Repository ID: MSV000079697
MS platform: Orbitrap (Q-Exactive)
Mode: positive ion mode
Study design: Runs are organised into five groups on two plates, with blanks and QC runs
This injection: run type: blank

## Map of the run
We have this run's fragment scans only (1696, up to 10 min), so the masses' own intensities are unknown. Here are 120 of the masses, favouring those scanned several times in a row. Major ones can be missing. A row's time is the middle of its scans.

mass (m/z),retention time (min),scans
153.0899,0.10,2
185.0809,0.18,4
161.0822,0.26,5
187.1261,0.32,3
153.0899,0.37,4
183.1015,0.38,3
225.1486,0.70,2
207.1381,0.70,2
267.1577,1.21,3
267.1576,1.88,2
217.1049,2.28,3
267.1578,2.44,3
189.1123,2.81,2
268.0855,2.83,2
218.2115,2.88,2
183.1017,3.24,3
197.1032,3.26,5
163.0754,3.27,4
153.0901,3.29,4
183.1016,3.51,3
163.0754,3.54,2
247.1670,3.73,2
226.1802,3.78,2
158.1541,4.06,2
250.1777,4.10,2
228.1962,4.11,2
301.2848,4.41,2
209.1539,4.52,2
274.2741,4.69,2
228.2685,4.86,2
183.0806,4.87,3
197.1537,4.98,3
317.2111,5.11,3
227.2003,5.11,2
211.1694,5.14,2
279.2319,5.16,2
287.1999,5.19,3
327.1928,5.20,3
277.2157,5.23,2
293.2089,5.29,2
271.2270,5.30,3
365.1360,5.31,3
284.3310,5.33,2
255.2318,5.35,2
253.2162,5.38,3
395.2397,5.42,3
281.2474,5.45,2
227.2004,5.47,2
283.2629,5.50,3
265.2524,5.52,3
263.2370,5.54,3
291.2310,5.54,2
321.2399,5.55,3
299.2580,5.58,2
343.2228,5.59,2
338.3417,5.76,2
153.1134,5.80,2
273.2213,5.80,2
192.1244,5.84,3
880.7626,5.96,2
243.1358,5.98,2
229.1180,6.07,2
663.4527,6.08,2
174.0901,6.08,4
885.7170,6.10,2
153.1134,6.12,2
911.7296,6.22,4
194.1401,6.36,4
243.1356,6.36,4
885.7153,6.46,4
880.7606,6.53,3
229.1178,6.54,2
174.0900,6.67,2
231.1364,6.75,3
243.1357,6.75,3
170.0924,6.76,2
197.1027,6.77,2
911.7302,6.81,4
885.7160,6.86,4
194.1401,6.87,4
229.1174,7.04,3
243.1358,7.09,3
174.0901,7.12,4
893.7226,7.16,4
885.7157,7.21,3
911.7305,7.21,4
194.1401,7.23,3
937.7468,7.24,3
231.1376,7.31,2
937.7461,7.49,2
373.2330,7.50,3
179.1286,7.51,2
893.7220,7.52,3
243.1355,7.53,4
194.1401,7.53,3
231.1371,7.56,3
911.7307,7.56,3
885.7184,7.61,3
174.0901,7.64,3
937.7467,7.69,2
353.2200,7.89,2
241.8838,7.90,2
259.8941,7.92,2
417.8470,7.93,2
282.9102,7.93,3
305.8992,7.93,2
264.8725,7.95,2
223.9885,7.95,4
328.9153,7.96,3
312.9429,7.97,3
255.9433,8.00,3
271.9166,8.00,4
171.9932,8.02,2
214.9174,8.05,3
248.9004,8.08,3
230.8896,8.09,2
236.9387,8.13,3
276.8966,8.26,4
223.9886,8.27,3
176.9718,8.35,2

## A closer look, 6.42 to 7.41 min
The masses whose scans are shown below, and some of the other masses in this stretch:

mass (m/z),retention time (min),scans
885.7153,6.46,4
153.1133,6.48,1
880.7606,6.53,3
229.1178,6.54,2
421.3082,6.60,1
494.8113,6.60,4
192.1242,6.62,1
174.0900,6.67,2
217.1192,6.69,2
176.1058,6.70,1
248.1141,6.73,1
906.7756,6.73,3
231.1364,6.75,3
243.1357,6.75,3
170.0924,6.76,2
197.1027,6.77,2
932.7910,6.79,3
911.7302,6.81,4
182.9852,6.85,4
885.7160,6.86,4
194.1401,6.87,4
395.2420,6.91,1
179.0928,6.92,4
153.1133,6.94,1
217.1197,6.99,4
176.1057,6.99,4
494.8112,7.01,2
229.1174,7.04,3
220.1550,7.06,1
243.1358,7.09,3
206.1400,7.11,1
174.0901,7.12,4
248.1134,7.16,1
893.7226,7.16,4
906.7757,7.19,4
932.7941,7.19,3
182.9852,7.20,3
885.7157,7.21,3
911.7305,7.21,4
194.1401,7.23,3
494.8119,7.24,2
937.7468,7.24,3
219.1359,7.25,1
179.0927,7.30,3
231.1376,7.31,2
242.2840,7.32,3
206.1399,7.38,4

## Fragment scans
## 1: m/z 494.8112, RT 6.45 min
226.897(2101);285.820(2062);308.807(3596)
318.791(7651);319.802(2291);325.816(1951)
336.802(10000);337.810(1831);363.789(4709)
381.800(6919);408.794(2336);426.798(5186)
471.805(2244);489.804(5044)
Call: Likely inorganic or metal-containing ion.

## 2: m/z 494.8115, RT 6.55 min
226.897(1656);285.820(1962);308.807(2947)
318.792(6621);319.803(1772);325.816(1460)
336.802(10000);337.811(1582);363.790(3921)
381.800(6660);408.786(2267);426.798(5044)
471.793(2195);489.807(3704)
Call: Likely inorganic or metal-containing ion.

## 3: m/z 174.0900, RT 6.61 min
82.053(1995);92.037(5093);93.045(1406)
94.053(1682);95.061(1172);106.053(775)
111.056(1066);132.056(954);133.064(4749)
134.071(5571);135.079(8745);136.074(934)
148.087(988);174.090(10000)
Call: Low-mass fragments fit 134.071 C7H8N3+, 132.056 C7H6N3+. Formula: undetermined. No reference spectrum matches.

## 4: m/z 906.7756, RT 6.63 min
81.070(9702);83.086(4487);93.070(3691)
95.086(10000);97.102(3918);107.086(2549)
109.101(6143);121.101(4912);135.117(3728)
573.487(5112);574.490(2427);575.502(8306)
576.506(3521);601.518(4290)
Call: Ion formula probably C55H104NO8+.
Peaks: 81.070 C6H9+ | 83.086 C6H11+ | 93.070 C7H9+ | 95.086 C7H11+ | 97.102 C7H13+ | 107.086 C8H11+ | 109.101 C8H13+ | 121.101 C9H13+ | 135.117 C10H15+ | 573.487 C37H65O4+

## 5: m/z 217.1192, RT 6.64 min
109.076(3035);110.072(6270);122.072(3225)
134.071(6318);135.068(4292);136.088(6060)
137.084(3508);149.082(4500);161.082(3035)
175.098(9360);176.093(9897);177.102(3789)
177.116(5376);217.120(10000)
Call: Ion formula probably C10H13N6+. A better scan would help confirm this.
Peaks: 109.076 C6H9N2+ | 110.072 C5H8N3+ | 122.072 C6H8N3+ (loss of C4H5N3) | 134.071 C7H8N3+ (loss of C3H5N3) | 135.068 C6H7N4+ (loss of C4H6N2) | 149.082 C7H9N4+ (loss of C3H4N2) | 161.082 C8H9N4+ (loss of C2H4N2) | 175.098 C9H11N4+ (loss of CH2N2) | 177.102 C8H11N5+• | 217.120 precursor

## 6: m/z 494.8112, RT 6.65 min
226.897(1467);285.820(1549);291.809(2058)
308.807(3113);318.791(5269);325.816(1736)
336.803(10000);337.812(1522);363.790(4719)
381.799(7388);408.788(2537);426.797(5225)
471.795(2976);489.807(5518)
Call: Likely inorganic or metal-containing ion.

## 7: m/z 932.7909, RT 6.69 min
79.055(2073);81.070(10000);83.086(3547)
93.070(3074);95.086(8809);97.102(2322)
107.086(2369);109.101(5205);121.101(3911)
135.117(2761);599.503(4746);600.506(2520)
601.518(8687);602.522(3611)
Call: Ion formula probably C57H106NO8+.
Peaks: 79.055 C6H7+ | 81.070 C6H9+ | 83.086 C6H11+ | 93.070 C7H9+ | 95.086 C7H11+ | 97.102 C7H13+ | 107.086 C8H11+ | 109.101 C8H13+ | 121.101 C9H13+ | 135.117 C10H15+ | 599.503 C39H67O4+ | 601.518 C39H69O4+

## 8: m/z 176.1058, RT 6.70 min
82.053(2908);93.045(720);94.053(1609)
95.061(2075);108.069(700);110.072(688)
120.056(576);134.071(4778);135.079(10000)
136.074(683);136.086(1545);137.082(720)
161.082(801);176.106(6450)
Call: Low-mass fragments fit 134.071 C7H8N3+, 120.056 C6H6N3+, 110.072 C5H8N3+. Formula: undetermined. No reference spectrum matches.

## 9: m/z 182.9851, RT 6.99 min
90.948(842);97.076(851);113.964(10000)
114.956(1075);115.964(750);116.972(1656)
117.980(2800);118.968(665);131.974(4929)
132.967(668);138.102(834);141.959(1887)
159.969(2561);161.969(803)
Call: Likely inorganic or metal-containing ion.

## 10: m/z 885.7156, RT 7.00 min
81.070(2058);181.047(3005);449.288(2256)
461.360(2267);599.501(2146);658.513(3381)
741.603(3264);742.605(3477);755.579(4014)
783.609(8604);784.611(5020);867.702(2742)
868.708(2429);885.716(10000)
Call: Ion formula probably C53H98NaO8+. This ion alone may not settle the call.

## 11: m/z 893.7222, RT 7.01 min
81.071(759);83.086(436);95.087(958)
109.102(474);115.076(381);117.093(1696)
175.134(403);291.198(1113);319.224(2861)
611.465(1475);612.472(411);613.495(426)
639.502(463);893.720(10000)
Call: Low-mass fragments fit 115.076 C6H11O2+, 83.086 C6H11+. Formula: undetermined. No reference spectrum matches.

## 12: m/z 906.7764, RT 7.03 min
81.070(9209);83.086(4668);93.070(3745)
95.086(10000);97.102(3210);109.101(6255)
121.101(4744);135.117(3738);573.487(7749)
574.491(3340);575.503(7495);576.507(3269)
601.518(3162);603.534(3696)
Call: Ion formula probably C55H104NO8+.
Peaks: 81.070 C6H9+ | 83.086 C6H11+ | 93.070 C7H9+ | 95.086 C7H11+ | 97.102 C7H13+ | 109.101 C8H13+ | 121.101 C9H13+ | 135.117 C10H15+ | 573.487 C37H65O4+ | 575.503 C37H67O4+

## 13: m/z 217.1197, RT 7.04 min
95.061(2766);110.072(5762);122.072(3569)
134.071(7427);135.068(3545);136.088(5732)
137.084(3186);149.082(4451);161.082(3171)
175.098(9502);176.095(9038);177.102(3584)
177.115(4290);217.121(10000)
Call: Ion formula probably C10H13N6+. A better scan would help confirm this.
Peaks: 95.061 C5H7N2+ | 110.072 C5H8N3+ | 122.072 C6H8N3+ (loss of C4H5N3) | 134.071 C7H8N3+ (loss of C3H5N3) | 135.068 C6H7N4+ (loss of C4H6N2) | 136.088 C7H10N3+ (loss of C3H3N3) | 137.084 C6H9N4+ (loss of C4H4N2) | 149.082 C7H9N4+ (loss of C3H4N2) | 161.082 C8H9N4+ (loss of C2H4N2) | 175.098 C9H11N4+ (loss of CH2N2) | 177.102 C8H11N5+• | 217.121 precursor

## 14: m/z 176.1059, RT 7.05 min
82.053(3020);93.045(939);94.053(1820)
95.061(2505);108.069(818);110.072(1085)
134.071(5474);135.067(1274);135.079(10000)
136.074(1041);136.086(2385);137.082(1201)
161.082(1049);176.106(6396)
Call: Low-mass fragments fit 135.067 C6H7N4+, 134.071 C7H8N3+, 110.072 C5H8N3+. Formula: undetermined. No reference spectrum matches.

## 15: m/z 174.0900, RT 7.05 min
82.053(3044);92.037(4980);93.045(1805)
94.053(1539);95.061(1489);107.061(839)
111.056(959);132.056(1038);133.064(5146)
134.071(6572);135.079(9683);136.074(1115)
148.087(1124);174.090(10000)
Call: Low-mass fragments fit 134.071 C7H8N3+, 132.056 C7H6N3+, 107.061 C6H7N2+, 95.061 C5H7N2+. Formula: undetermined. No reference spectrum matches.

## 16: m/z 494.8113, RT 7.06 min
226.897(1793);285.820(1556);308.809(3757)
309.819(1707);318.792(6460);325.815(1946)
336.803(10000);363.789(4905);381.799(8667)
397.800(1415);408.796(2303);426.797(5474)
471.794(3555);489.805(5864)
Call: Likely inorganic or metal-containing ion.

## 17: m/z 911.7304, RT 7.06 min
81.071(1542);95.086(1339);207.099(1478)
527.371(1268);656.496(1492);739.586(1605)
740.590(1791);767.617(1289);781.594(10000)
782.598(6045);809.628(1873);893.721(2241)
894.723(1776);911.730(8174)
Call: Ion formula probably C55H100NaO8+.
Peaks: 81.071 C6H9+ | 95.086 C7H11+ | 207.099 C10H16NaO3+ | 527.371 C31H52NaO5+ | 739.586 C45H80NaO6+ | 767.617 C47H84NaO6+ | 781.594 C47H82NaO7+ | 809.628 C49H86NaO7+ | 893.721 C55H98NaO7+ (loss of H2O) | 911.730 precursor

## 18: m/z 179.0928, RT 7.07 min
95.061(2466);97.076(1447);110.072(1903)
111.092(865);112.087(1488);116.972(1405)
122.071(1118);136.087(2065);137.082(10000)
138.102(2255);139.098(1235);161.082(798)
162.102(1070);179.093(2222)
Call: Likely formula C8H10N4O ([M+H]+, ion C8H11N4O+).
Peaks: 95.061 C5H7N2+ (loss of C3H4N2O) | 97.076 C5H9N2+ (loss of C3H2N2O) | 110.072 C5H8N3+ (loss of C3H3NO) | 111.092 C6H11N2+ (loss of C2N2O) | 112.087 C5H10N3+ (loss of C3HNO) | 122.071 C6H8N3+ (loss of C2H3NO) | 136.087 C7H10N3+ (loss of HNCO) | 137.082 C6H9N4+ (loss of C2H2O) | 161.082 C8H9N4+ (loss of H2O) | 179.093 precursor

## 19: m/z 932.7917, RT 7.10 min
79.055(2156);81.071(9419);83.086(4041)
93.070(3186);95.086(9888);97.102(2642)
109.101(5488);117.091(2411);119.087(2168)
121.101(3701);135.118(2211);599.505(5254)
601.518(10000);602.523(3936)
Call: Ion formula probably C57H106NO8+.
Peaks: 79.055 C6H7+ | 81.071 C6H9+ | 83.086 C6H11+ | 93.070 C7H9+ | 95.086 C7H11+ | 97.102 C7H13+ | 109.101 C8H13+ | 117.091 C6H13O2+ | 119.087 C9H11+ | 121.101 C9H13+ | 599.505 C39H67O4+

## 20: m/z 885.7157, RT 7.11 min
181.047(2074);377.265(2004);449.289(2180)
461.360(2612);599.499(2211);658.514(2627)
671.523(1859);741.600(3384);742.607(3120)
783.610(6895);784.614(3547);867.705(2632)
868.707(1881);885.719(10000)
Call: Ion formula probably C53H98NaO8+. This ion alone may not settle the call.
Peaks: 181.047 C7H10NaO4+ | 449.289 C24H42NaO6+ | 461.360 C27H50NaO4+ | 658.514 C39H71NaO6+• | 671.523 C40H72NaO6+ | 741.600 C45H82NaO6+ | 867.705 C53H96NaO7+ (loss of H2O) | 885.719 precursor

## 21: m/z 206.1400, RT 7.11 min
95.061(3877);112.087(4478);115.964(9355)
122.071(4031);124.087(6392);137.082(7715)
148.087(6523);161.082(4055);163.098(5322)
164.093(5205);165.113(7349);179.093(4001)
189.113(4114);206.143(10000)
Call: Mass differences fit NH3 to 189.113, C3H6 to 164.093, C2H7N to 161.082. Low-mass fragments fit 148.087 C8H10N3+, 124.087 C6H10N3+, 122.071 C6H8N3+, 112.087 C5H10N3+, 95.061 C5H7N2+. Formula: undetermined. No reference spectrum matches.

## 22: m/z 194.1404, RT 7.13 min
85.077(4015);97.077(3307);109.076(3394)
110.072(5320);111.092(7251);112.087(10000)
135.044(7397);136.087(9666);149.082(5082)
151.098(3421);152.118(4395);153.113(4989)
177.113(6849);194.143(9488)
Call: Mass differences fit C2H7N to 149.082. Low-mass fragments fit 153.113 C7H13N4+, 152.118 C8H14N3+, 136.087 C7H10N3+, 112.087 C5H10N3+, 111.092 C6H11N2+, 110.072 C5H8N3+, 109.076 C6H9N2+, 97.077 C5H9N2+, 85.077 C4H9N2+. Often a marker: 110.072 (histidine immonium); isomers are possible. Formula: undetermined. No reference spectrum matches.

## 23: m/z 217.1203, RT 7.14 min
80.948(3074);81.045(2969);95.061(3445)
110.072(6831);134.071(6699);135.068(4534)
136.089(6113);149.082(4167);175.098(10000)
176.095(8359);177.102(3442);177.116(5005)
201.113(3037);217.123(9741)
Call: Low-mass fragments fit 134.071 C7H8N3+, 110.072 C5H8N3+, 95.061 C5H7N2+, 81.045 C4H5N2+. Often a marker: 110.072 (histidine immonium); isomers are possible. Formula: undetermined. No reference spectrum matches.

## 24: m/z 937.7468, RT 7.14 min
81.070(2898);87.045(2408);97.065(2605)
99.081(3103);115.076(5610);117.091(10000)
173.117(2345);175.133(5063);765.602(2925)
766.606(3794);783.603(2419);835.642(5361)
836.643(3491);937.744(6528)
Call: Low-mass fragments fit 115.076 C6H11O2+, 99.081 C6H11O+, 97.065 C6H9O+, 87.045 C4H7O2+, 81.070 C6H9+. Formula: undetermined. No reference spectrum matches.

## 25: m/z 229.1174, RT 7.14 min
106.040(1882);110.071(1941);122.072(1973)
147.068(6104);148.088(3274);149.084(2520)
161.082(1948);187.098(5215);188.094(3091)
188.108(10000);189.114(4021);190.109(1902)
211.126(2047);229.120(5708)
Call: Low-mass fragments fit 122.072 C6H8N3+, 110.071 C5H8N3+, 106.040 C5H4N3+. Often a marker: 110.071 (histidine immonium); isomers are possible. Formula: undetermined. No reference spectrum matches.

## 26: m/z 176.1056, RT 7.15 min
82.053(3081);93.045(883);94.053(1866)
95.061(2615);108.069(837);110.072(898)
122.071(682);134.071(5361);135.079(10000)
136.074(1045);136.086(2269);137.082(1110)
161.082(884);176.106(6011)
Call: Low-mass fragments fit 134.071 C7H8N3+, 122.071 C6H8N3+, 110.072 C5H8N3+. Formula: undetermined. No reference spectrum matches.

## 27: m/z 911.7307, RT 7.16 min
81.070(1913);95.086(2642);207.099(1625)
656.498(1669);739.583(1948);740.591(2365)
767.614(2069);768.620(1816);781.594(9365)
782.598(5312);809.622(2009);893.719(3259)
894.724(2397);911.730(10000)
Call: Ion formula probably C55H100NaO8+. This ion alone may not settle the call.

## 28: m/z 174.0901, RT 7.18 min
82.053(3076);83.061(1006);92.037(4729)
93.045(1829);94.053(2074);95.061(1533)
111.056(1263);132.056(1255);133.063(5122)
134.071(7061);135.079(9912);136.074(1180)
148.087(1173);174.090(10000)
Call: Low-mass fragments fit 134.071 C7H8N3+, 132.056 C7H6N3+. Formula: undetermined. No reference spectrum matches.

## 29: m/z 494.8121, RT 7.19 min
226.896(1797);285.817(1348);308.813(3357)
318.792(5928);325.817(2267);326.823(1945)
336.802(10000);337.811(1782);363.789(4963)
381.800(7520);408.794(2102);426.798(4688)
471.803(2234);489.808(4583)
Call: Likely inorganic or metal-containing ion.

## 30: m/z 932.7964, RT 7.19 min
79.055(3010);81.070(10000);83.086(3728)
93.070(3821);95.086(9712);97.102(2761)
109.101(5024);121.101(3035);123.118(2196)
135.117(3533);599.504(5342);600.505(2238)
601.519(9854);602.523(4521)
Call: Ion formula probably C57H106NO8+.
Peaks: 79.055 C6H7+ | 81.070 C6H9+ | 83.086 C6H11+ | 93.070 C7H9+ | 95.086 C7H11+ | 97.102 C7H13+ | 109.101 C8H13+ | 121.101 C9H13+ | 123.118 C9H15+ | 135.117 C10H15+ | 599.504 C39H67O4+ | 601.519 C39H69O4+

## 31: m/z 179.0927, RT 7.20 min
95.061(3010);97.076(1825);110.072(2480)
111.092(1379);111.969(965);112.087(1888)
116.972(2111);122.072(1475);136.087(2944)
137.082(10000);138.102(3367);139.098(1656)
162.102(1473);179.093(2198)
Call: Likely formula C8H10N4O ([M+H]+, ion C8H11N4O+).
Peaks: 95.061 C5H7N2+ (loss of C3H4N2O) | 97.076 C5H9N2+ (loss of C3H2N2O) | 110.072 C5H8N3+ (loss of C3H3NO) | 111.092 C6H11N2+ (loss of C2N2O) | 112.087 C5H10N3+ (loss of C3HNO) | 122.072 C6H8N3+ (loss of C2H3NO) | 136.087 C7H10N3+ (loss of HNCO) | 137.082 C6H9N4+ (loss of C2H2O) | 179.093 precursor

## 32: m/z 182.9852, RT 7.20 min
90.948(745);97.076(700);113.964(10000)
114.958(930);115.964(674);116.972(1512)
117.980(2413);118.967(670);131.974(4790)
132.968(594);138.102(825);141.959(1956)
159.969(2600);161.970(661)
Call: Likely inorganic or metal-containing ion.

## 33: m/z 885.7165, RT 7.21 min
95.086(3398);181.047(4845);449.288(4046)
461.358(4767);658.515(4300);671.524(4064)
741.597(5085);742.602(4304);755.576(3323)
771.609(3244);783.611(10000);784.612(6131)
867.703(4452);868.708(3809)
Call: Ion formula probably C53H98NaO8+. This ion alone may not settle the call.

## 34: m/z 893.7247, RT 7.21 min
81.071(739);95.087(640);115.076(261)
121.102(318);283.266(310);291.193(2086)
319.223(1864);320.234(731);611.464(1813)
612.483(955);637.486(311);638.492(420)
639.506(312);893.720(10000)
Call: Low-mass fragments fit 121.102 C9H13+, 115.076 C6H11O2+, 95.087 C7H11+, 81.071 C6H9+. Formula: undetermined. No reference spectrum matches.

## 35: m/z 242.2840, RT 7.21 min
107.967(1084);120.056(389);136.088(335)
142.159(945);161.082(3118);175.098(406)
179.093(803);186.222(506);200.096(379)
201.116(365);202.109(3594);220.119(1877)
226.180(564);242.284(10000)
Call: Ion formula probably C16H36N+.

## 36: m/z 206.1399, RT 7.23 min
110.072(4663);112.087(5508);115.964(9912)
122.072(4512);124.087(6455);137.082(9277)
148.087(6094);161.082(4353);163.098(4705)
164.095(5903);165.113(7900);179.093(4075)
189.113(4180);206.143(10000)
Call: Mass differences fit NH3 to 189.113, C2H7N to 161.082. Low-mass fragments fit 148.087 C8H10N3+, 124.087 C6H10N3+, 122.072 C6H8N3+, 112.087 C5H10N3+, 110.072 C5H8N3+. Often a marker: 110.072 (histidine immonium); isomers are possible. Formula: undetermined. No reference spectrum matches.

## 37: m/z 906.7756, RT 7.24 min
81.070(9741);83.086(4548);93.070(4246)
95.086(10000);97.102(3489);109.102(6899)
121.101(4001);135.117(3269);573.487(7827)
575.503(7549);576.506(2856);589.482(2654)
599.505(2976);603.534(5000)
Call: Ion formula probably C55H104NO8+.
Peaks: 81.070 C6H9+ | 83.086 C6H11+ | 93.070 C7H9+ | 95.086 C7H11+ | 97.102 C7H13+ | 109.102 C8H13+ | 121.101 C9H13+ | 135.117 C10H15+ | 573.487 C37H65O4+ | 575.503 C37H67O4+ | 589.482 C37H65O5+ | 603.534 C39H71O4+

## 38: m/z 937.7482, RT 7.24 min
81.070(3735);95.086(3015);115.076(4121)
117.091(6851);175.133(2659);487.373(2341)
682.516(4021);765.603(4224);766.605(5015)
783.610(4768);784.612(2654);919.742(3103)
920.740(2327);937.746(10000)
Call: Ion formula probably C57H102NaO8+.
Peaks: 81.070 C6H9+ | 95.086 C7H11+ | 115.076 C6H11O2+ | 117.091 C6H13O2+ | 175.133 C9H19O3+ | 682.516 C41H71NaO6+• | 765.603 C47H82NaO6+ | 783.610 C47H84NaO7+ | 919.742 C57H100NaO7+ (loss of H2O) | 937.746 precursor

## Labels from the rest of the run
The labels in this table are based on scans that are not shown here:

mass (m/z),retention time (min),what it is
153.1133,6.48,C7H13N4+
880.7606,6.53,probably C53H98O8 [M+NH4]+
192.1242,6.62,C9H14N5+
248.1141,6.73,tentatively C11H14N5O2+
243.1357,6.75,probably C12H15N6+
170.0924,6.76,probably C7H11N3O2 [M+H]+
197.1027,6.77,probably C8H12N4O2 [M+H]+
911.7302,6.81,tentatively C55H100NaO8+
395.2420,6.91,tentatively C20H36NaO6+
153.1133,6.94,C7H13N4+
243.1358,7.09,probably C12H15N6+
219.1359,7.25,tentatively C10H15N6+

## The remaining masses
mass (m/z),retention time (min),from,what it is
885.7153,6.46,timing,probably [M+Na]+ of the molecule that gives 880.7606 (C53H98O8)
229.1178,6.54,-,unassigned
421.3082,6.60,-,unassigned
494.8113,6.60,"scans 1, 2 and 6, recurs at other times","probably an inorganic or metal-containing ion (perhaps background, or a peak's tail)"
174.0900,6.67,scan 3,unassigned
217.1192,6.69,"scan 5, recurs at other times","tentatively C10H13N6+ (perhaps background, or a peak's tail)"
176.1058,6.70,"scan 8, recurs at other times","unassigned (perhaps background, or a peak's tail)"
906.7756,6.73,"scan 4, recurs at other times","tentatively C55H104NO8+ (perhaps background, or a peak's tail)"
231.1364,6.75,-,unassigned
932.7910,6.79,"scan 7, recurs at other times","tentatively C57H106NO8+ (perhaps background, or a peak's tail)"
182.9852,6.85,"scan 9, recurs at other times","probably an inorganic or metal-containing ion (perhaps background, or a peak's tail)"
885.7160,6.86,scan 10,tentatively C53H98NaO8+
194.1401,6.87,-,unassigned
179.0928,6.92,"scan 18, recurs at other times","probably C8H10N4O [M+H]+ (perhaps background, or a peak's tail)"
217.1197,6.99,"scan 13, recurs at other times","tentatively C10H13N6+ (perhaps background, or a peak's tail)"
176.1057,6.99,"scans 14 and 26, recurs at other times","unassigned (perhaps background, or a peak's tail)"
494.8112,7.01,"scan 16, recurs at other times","probably an inorganic or metal-containing ion (perhaps background, or a peak's tail)"
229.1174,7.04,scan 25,unassigned
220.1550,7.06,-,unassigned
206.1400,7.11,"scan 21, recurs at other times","unassigned (perhaps background, or a peak's tail)"
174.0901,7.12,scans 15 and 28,unassigned
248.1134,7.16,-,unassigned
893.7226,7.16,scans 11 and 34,unassigned
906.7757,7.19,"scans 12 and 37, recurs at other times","tentatively C55H104NO8+ (perhaps background, or a peak's tail)"
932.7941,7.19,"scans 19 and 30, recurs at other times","tentatively C57H106NO8+ (perhaps background, or a peak's tail)"
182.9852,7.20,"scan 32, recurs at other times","probably an inorganic or metal-containing ion (perhaps background, or a peak's tail)"
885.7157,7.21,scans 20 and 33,tentatively C53H98NaO8+
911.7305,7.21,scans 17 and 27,tentatively C55H100NaO8+
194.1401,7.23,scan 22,unassigned
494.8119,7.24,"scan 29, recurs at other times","probably an inorganic or metal-containing ion (perhaps background, or a peak's tail)"
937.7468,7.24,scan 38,tentatively C57H102NaO8+
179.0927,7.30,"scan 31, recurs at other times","probably C8H10N4O [M+H]+ (perhaps background, or a peak's tail)"
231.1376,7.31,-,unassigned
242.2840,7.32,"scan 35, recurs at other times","tentatively C16H36N+ (perhaps background, or a peak's tail)"
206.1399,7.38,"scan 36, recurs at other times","unassigned (perhaps background, or a peak's tail)"

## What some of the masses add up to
- At 6.53 min, 2 masses probably come from one molecule, C53H98O8: 880.7606 [M+NH4]+ and 885.7153 [M+Na]+.